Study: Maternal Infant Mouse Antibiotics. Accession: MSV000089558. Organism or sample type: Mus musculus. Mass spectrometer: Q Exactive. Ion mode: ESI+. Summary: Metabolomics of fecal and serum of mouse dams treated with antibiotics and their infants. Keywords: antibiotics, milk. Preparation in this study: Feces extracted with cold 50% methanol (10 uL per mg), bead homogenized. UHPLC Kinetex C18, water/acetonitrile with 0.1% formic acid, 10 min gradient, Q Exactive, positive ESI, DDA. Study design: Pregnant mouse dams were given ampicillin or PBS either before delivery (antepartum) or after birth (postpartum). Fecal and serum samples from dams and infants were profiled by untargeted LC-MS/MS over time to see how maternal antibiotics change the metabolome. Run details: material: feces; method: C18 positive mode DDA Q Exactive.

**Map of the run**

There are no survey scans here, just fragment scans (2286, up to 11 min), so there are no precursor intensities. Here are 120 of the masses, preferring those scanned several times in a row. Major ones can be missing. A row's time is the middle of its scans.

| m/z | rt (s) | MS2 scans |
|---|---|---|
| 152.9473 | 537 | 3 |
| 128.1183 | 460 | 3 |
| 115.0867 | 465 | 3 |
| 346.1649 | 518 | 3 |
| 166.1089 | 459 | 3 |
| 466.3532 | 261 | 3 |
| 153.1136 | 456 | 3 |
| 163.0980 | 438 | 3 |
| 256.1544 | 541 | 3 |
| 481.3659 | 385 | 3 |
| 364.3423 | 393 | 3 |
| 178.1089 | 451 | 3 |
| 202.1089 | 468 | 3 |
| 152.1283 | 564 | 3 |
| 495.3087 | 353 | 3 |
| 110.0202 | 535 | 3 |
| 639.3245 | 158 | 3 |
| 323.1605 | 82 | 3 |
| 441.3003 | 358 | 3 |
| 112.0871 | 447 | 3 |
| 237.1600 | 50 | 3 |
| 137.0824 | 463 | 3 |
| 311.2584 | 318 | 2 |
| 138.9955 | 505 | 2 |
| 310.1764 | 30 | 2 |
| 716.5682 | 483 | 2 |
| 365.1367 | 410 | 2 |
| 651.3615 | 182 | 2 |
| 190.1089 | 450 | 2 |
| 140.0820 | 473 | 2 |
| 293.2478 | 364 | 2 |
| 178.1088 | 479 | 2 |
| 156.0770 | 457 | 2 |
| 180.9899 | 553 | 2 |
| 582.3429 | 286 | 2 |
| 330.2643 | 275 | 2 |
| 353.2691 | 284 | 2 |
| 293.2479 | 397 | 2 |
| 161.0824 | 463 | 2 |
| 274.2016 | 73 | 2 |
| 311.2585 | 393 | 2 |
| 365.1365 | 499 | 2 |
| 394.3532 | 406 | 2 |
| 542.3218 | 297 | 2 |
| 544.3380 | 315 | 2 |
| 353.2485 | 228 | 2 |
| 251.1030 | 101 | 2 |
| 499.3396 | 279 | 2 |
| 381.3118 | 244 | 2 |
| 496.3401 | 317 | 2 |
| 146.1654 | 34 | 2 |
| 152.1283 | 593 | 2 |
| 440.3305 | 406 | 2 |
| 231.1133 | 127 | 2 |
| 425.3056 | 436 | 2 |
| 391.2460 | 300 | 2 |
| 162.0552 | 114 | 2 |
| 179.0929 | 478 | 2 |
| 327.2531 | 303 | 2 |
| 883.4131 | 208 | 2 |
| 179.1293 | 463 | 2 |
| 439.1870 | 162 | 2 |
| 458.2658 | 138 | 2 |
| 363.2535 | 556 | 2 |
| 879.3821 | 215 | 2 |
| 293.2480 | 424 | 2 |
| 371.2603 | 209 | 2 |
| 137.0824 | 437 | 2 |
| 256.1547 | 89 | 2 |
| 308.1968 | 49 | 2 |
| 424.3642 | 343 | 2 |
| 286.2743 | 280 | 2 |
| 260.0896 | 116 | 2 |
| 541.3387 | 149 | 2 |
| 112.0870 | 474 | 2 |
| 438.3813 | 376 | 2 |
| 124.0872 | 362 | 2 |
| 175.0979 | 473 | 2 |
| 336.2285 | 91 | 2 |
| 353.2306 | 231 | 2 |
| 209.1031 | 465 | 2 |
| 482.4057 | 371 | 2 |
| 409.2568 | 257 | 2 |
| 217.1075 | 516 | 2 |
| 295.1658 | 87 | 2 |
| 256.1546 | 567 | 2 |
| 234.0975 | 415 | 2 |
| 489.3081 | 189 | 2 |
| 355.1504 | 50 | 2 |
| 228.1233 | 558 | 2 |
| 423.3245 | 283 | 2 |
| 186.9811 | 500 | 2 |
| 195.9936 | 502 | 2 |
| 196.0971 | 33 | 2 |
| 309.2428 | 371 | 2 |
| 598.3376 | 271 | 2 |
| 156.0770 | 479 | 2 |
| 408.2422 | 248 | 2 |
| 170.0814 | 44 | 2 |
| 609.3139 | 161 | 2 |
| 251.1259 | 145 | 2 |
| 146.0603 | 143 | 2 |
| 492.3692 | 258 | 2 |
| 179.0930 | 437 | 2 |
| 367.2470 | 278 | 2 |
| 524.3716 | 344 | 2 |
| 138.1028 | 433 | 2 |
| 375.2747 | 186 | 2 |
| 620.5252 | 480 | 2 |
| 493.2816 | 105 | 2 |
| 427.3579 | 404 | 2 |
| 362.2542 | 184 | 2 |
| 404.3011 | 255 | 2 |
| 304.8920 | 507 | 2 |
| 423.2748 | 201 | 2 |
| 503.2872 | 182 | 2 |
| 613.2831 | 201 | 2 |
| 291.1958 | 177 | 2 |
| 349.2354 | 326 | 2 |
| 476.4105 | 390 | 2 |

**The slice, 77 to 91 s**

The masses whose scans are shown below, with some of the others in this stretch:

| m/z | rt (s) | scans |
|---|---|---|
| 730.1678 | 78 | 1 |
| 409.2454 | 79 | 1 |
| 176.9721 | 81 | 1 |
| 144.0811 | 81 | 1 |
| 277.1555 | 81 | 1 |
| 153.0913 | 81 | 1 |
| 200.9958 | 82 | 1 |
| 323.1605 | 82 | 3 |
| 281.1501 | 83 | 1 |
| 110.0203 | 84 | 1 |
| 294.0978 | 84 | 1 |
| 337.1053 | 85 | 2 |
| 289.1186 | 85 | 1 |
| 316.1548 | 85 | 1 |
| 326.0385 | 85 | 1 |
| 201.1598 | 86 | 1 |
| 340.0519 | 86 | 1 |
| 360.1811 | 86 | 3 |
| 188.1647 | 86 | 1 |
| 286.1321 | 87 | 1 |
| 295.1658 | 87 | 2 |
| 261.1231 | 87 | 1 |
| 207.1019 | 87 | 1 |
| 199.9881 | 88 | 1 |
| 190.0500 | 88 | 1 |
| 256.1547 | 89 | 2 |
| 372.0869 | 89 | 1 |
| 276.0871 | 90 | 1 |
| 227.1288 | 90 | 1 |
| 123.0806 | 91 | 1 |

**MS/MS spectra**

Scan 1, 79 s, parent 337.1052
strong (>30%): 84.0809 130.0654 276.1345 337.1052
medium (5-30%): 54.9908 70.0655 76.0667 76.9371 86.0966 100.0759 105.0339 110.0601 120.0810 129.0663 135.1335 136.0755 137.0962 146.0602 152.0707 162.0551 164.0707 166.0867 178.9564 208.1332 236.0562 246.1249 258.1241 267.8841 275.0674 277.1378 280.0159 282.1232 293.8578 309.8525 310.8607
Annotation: By mass alone: 166.0867 C9H12NO2+, 152.0707 C8H10NO2+, 137.0962 C9H13O+, 136.0755 C8H10NO+, 130.0654 C9H8N+, 129.0663 C5H9N2O2+, 120.0810 C8H10N+, 110.0601 C6H8NO+, 100.0759 C5H10NO+, 86.0966 C5H12N+, 84.0809 C5H10N+, 70.0655 C4H8N+. Possible markers: 136.0755 (tyrosine immonium), 130.0654 (indole methylene), 120.0810 (phenylalanine immonium).

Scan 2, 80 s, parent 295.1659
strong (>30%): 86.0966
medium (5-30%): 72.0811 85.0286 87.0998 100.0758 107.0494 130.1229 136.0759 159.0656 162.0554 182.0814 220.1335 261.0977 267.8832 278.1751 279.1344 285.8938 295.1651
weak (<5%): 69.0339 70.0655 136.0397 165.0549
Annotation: Likely H-Leu-Tyr-OH, CC(C)CC(N)C(=O)NC(Cc1ccc(O)cc1)C(=O)O or a close isomer (C15H22N2O4, [M+H]+). Estimated probability 0.73. Likely class: Carboxylic acids and derivatives.
Peak formulas, by exact mass:
- 70.0655 C4H8N+
- 72.0811 C4H10N+
- 85.0286 C4H5O2+
- 86.0966 C5H12N+
- 100.0758 C5H10NO+
- 107.0494 C7H7O+
- 130.1229 C7H16NO+
- 136.0397 C7H6NO2+
- 136.0759 C8H10NO+
- 159.0656 C7H11O4+
- 162.0554 C9H8NO2+
- 182.0814 C9H12NO3+
- 220.1335 C13H18NO2+ loss of C2H5NO2
- 279.1344 C14H19N2O4+ loss of CH4
- 295.1651 C15H23N2O4+ precursor
Possible structures for C15H22N2O4 [M+H]+ (probability):
- 18% H-Leu-Tyr-OH, CC(C)CC(N)C(=O)NC(Cc1ccc(O)cc1)C(=O)O
- 8% Ile-Tyr, CCC(C)C(N)C(=O)NC(Cc1ccc(O)cc1)C(=O)O
- 74% other

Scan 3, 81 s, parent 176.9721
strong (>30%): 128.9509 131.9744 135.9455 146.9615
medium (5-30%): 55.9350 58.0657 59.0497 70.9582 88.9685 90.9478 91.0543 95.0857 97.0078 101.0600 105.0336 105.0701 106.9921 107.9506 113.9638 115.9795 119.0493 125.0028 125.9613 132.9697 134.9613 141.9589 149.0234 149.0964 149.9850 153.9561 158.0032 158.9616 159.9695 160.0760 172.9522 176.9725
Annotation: Likely inorganic or metal-containing ion. Estimated probability 0.80.

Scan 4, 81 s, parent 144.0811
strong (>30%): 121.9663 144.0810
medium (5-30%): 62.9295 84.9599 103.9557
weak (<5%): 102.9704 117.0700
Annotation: Likely inorganic or metal-containing ion. This scan alone may not settle the call. Estimated probability 0.78.

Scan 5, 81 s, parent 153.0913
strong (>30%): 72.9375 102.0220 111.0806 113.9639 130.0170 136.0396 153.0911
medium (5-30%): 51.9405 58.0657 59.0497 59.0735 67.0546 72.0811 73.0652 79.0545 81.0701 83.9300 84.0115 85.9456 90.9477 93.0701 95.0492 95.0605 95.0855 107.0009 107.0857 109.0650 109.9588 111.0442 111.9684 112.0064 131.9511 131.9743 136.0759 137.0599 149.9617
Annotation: Ion C9H13O2+, likely [M+H]+ of C9H12O2; structure open. Some main peaks are unassigned, so the spectrum may be mixed.

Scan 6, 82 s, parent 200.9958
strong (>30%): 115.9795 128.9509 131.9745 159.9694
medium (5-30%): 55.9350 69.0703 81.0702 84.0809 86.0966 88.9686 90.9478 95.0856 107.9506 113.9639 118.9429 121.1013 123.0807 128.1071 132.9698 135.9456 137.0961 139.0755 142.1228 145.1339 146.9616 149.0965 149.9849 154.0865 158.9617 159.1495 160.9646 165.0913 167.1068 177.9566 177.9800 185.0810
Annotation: Likely inorganic or metal-containing ion. Estimated probability 0.80.

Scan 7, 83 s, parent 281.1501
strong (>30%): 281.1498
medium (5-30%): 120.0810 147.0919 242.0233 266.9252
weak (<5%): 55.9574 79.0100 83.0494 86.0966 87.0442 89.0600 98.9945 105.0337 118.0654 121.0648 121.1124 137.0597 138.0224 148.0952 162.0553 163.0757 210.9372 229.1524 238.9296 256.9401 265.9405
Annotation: [M+H]+ of C14H20N2O4; a weak lead is COc1cc(C=CC(=O)NCC(O)CCN)ccc1O or something close to it. This scan alone may not settle the call. Estimated probability 0.51.
Peak formulas, by exact mass:
- 83.0494 C5H7O+
- 86.0966 C5H12N+
- 87.0442 C4H7O2+
- 105.0337 C7H5O+
- 118.0654 C8H8N+
- 120.0810 C8H10N+
- 121.0648 C8H9O+
- 137.0597 C8H9O2+
- 147.0919 C9H11N2+
- 162.0553 C9H8NO2+
- 163.0757 C10H11O2+
- 281.1498 C14H21N2O4+ precursor
Possible structures for C14H20N2O4 [M+H]+ (probability):
- 33% COc1cc(C=CC(=O)NCC(O)CCN)ccc1O
- 9% COc1cc(C=CC(O)=NCCC(O)CN)ccc1O
- 58% other

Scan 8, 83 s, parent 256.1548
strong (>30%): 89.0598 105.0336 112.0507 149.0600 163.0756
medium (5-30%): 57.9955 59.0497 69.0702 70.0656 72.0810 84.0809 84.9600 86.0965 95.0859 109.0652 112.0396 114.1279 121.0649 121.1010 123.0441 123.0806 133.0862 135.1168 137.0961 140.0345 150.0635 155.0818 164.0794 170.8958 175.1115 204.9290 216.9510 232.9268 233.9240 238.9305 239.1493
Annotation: The ion is C13H22NO4+. This ion alone may not settle the call. Estimated probability 0.95.
Peak formulas, by exact mass:
- 59.0497 C3H7O+
- 69.0702 C5H9+
- 70.0656 C4H8N+
- 72.0810 C4H10N+
- 84.0809 C5H10N+
- 86.0965 C5H12N+
- 89.0598 C4H9O2+
- 95.0859 C7H11+
- 105.0336 C7H5O+
- 109.0652 C7H9O+
- 112.0396 C5H6NO2+
- 114.1279 C7H16N+
- 121.0649 C8H9O+
- 123.0441 C7H7O2+
- 123.0806 C8H11O+
- 133.0862 C6H13O3+
- 135.1168 C10H15+
- 137.0961 C9H13O+
- 140.0345 C6H6NO3+
- 163.0756 C10H11O2+
- 175.1115 C12H15O+

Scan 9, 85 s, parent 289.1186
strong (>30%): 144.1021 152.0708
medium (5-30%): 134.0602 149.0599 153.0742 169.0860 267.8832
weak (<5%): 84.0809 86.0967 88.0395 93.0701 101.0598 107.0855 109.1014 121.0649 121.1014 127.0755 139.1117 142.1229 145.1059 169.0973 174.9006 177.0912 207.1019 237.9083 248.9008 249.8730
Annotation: Tentative formulas, best first: C15H17N2O4+ 0.52. If right, neutral C15H16N2O4, [M+H]+. Assuming C15H17N2O4+: peaks explained: 177.0912 C11H13O2+, 169.0860 C9H13O3+, 152.0708 C8H10NO2+, 149.0599 C9H9O2+, 134.0602 C8H8NO+, 127.0755 C7H11O2+, 121.0649 C8H9O+, 88.0395 C3H6NO2+, 86.0967 C5H12N+.

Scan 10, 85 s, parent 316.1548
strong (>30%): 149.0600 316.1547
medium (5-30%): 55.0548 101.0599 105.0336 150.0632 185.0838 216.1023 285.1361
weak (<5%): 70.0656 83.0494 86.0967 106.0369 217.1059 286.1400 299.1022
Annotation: Ion formula probably C18H22NO4+. Estimated probability 0.66.
Peak formulas, by exact mass:
- 55.0548 C4H7+
- 83.0494 C5H7O+
- 101.0599 C5H9O2+
- 105.0336 C7H5O+
- 149.0600 C9H9O2+
- 216.1023 C13H14NO2+
- 285.1361 C17H19NO3+•
- 316.1547 C18H22NO4+ precursor

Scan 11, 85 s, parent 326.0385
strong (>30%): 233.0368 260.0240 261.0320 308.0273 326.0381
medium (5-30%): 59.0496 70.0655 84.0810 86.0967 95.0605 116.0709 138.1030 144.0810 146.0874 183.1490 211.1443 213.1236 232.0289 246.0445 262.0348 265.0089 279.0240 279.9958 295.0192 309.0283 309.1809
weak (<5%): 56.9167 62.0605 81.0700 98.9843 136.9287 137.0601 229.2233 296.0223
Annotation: Likely Urothion, CSc1c(C(O)CO)sc2nc3nc(N)[nH]c(=O)c3nc12 (C11H11N5O3S2, [M+H]+). Estimated probability 0.74.
Peak formulas, by exact mass:
- 59.0496 C3H7O+
- 70.0655 C4H8N+
- 81.0700 C6H9+
- 95.0605 C5H7N2+
- 137.0601 C8H9O2+
- 232.0289 C9H6N5OS+ loss of C2H6O2S
- 233.0368 C9H7N5OS+•
- 246.0445 C10H8N5OS+ loss of CH4O2S
- 260.0240 C10H6N5O2S+
- 261.0320 C10H7N5O2S+•
- 279.9958 C9H6N5O2S2+ loss of C2H6O
- 295.0192 C10H9N5O2S2+•
- 308.0273 C11H10N5O2S2+ loss of H2O
- 326.0381 C11H12N5O3S2+ precursor
Possible structures for C11H11N5O3S2 [M+H]+ (probability):
- 74% Urothion, CSc1c(C(O)CO)sc2nc3nc(N)[nH]c(=O)c3nc12
- 26% other

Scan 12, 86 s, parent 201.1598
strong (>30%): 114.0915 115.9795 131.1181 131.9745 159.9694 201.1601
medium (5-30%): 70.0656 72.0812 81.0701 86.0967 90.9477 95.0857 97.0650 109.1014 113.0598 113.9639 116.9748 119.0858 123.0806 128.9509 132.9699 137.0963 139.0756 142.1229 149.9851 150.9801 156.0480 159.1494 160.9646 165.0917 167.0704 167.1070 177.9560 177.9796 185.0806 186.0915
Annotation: Ion C10H21N2O2+, likely [M+H]+ of C10H20N2O2; structure open. Some main peaks are unassigned, so the spectrum may be mixed.

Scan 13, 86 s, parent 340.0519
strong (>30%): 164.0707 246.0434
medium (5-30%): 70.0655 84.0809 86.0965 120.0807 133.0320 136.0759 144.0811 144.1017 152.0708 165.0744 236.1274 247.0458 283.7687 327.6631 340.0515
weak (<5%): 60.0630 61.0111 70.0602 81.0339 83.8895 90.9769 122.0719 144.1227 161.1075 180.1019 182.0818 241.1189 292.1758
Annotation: Tentative formulas, best first: C14H15ClN3O3S+ 0.27; C11H18NO7S2+ 0.22; C13H15N3O4PS+ 0.09. By mass alone: 136.0759 C8H10NO+, 120.0807 C8H10N+, 86.0965 C5H12N+, 84.0809 C5H10N+, 70.0655 C4H8N+. Possible markers: 136.0759 (tyrosine immonium).

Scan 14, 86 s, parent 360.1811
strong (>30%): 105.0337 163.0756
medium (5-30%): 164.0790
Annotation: Tentatively Di(propylene glycol) dibenzoate, CC(COCC(C)OC(=O)c1ccccc1)OC(=O)c1ccccc1 (C20H22O5, [M+NH4]+). Estimated probability 0.63. Likely class: Benzene and substituted derivatives.
Peak formulas, by exact mass:
- 105.0337 C7H5O+
- 163.0756 C10H11O2+
Possible structures for C20H22O5 [M+NH4]+ (probability):
- 63% Di(propylene glycol) dibenzoate, CC(COCC(C)OC(=O)c1ccccc1)OC(=O)c1ccccc1
- 14% 2-(2-benzoyloxypropoxy)propyl benzoate, CC(COC(=O)c1ccccc1)OCC(C)OC(=O)c1ccccc1
- 6% 2-(1-benzoyloxypropan-2-yloxy)propyl benzoate, CC(COC(=O)c1ccccc1)OC(C)COC(=O)c1ccccc1
- 4% 3-(3-benzoyloxypropoxy)propyl benzoate, O=C(OCCCOCCCOC(=O)c1ccccc1)c1ccccc1
- 13% other

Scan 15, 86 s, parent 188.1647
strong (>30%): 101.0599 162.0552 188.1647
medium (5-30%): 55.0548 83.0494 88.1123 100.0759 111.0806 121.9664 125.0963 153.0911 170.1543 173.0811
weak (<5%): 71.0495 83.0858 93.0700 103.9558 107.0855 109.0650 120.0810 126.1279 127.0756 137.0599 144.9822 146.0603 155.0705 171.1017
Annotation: Ion C10H22NO2+, likely [M+H]+ of C10H21NO2; structure open.

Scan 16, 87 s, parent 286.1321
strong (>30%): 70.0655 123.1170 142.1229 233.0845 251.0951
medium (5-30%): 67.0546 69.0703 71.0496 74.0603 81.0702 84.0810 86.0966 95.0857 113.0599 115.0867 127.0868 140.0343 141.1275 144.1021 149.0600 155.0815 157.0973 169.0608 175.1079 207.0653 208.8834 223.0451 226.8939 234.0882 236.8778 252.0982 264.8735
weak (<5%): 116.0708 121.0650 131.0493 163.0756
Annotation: Tentative formulas, best first: C13H21ClN3O2+ 0.33. Precursor loses H2O + NH3 to 251.0951. By mass alone: 157.0973 C7H13N2O2+, 155.0815 C7H11N2O2+, 144.1021 C7H14NO2+, 142.1229 C8H16NO+, 141.1275 C9H17O+, 127.0868 C6H11N2O+, 123.1170 C9H15+, 115.0867 C5H11N2O+, 113.0599 C6H9O2+, 95.0857 C7H11+, 86.0966 C5H12N+, 84.0810 C5H10N+, 81.0702 C6H9+, 74.0603 C3H8NO+, 71.0496 C4H7O+, 70.0655 C4H8N+, 69.0703 C5H9+, 67.0546 C5H7+. Possible markers: 70.0655 (proline immonium).

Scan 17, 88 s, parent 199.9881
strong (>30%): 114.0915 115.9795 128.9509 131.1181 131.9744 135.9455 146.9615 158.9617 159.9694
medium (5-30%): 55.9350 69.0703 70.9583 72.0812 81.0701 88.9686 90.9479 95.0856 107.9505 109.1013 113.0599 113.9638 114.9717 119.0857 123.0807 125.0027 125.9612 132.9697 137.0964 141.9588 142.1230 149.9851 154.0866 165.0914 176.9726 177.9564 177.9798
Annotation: Likely inorganic or metal-containing ion. Estimated probability 0.80.

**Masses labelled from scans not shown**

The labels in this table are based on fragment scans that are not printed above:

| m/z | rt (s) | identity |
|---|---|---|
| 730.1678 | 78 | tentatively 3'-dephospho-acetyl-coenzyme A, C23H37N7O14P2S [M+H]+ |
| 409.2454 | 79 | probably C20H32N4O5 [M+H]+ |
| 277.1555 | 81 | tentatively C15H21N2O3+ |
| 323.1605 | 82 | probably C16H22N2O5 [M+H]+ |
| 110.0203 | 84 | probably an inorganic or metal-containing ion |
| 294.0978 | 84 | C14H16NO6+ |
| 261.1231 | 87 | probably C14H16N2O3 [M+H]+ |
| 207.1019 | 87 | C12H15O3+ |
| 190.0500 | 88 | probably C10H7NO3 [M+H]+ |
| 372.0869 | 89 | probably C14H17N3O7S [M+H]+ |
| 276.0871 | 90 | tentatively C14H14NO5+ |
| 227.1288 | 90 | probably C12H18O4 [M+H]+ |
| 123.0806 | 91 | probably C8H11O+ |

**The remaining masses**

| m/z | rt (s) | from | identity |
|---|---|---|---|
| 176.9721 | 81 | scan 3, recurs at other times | probably an inorganic or metal-containing ion (perhaps background, or a peak's tail) |
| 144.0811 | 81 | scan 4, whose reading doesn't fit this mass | unknown |
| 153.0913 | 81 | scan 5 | probably C9H12O2 [M+H]+ (the spectrum may be mixed) |
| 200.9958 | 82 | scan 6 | probably an inorganic or metal-containing ion |
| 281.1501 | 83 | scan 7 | tentatively COc1cc(C=CC(=O)NCC(O)CCN)ccc1O or an isomer, C14H20N2O4 [M+H]+ |
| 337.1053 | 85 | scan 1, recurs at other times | unknown (perhaps background, or a peak's tail) |
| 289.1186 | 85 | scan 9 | unknown |
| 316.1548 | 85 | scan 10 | tentatively C18H22NO4+ |
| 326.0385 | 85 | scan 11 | likely Urothion, C11H11N5O3S2 [M+H]+ |
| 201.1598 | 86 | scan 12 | probably C10H20N2O2 [M+H]+ (the spectrum may be mixed) |
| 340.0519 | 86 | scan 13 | unknown |
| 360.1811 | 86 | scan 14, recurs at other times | tentatively Di(propylene glycol) dibenzoate, C20H22O5 [M+NH4]+, usually a lab contaminant (perhaps background, or a peak's tail) |
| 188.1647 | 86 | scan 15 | probably C10H21NO2 [M+H]+ |
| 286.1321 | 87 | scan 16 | unknown |
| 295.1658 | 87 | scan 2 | likely H-Leu-Tyr-OH or an isomer, C15H22N2O4 [M+H]+ |
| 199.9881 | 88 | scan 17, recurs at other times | probably an inorganic or metal-containing ion (perhaps background, or a peak's tail) |
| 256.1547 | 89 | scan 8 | probably C13H22NO4+ |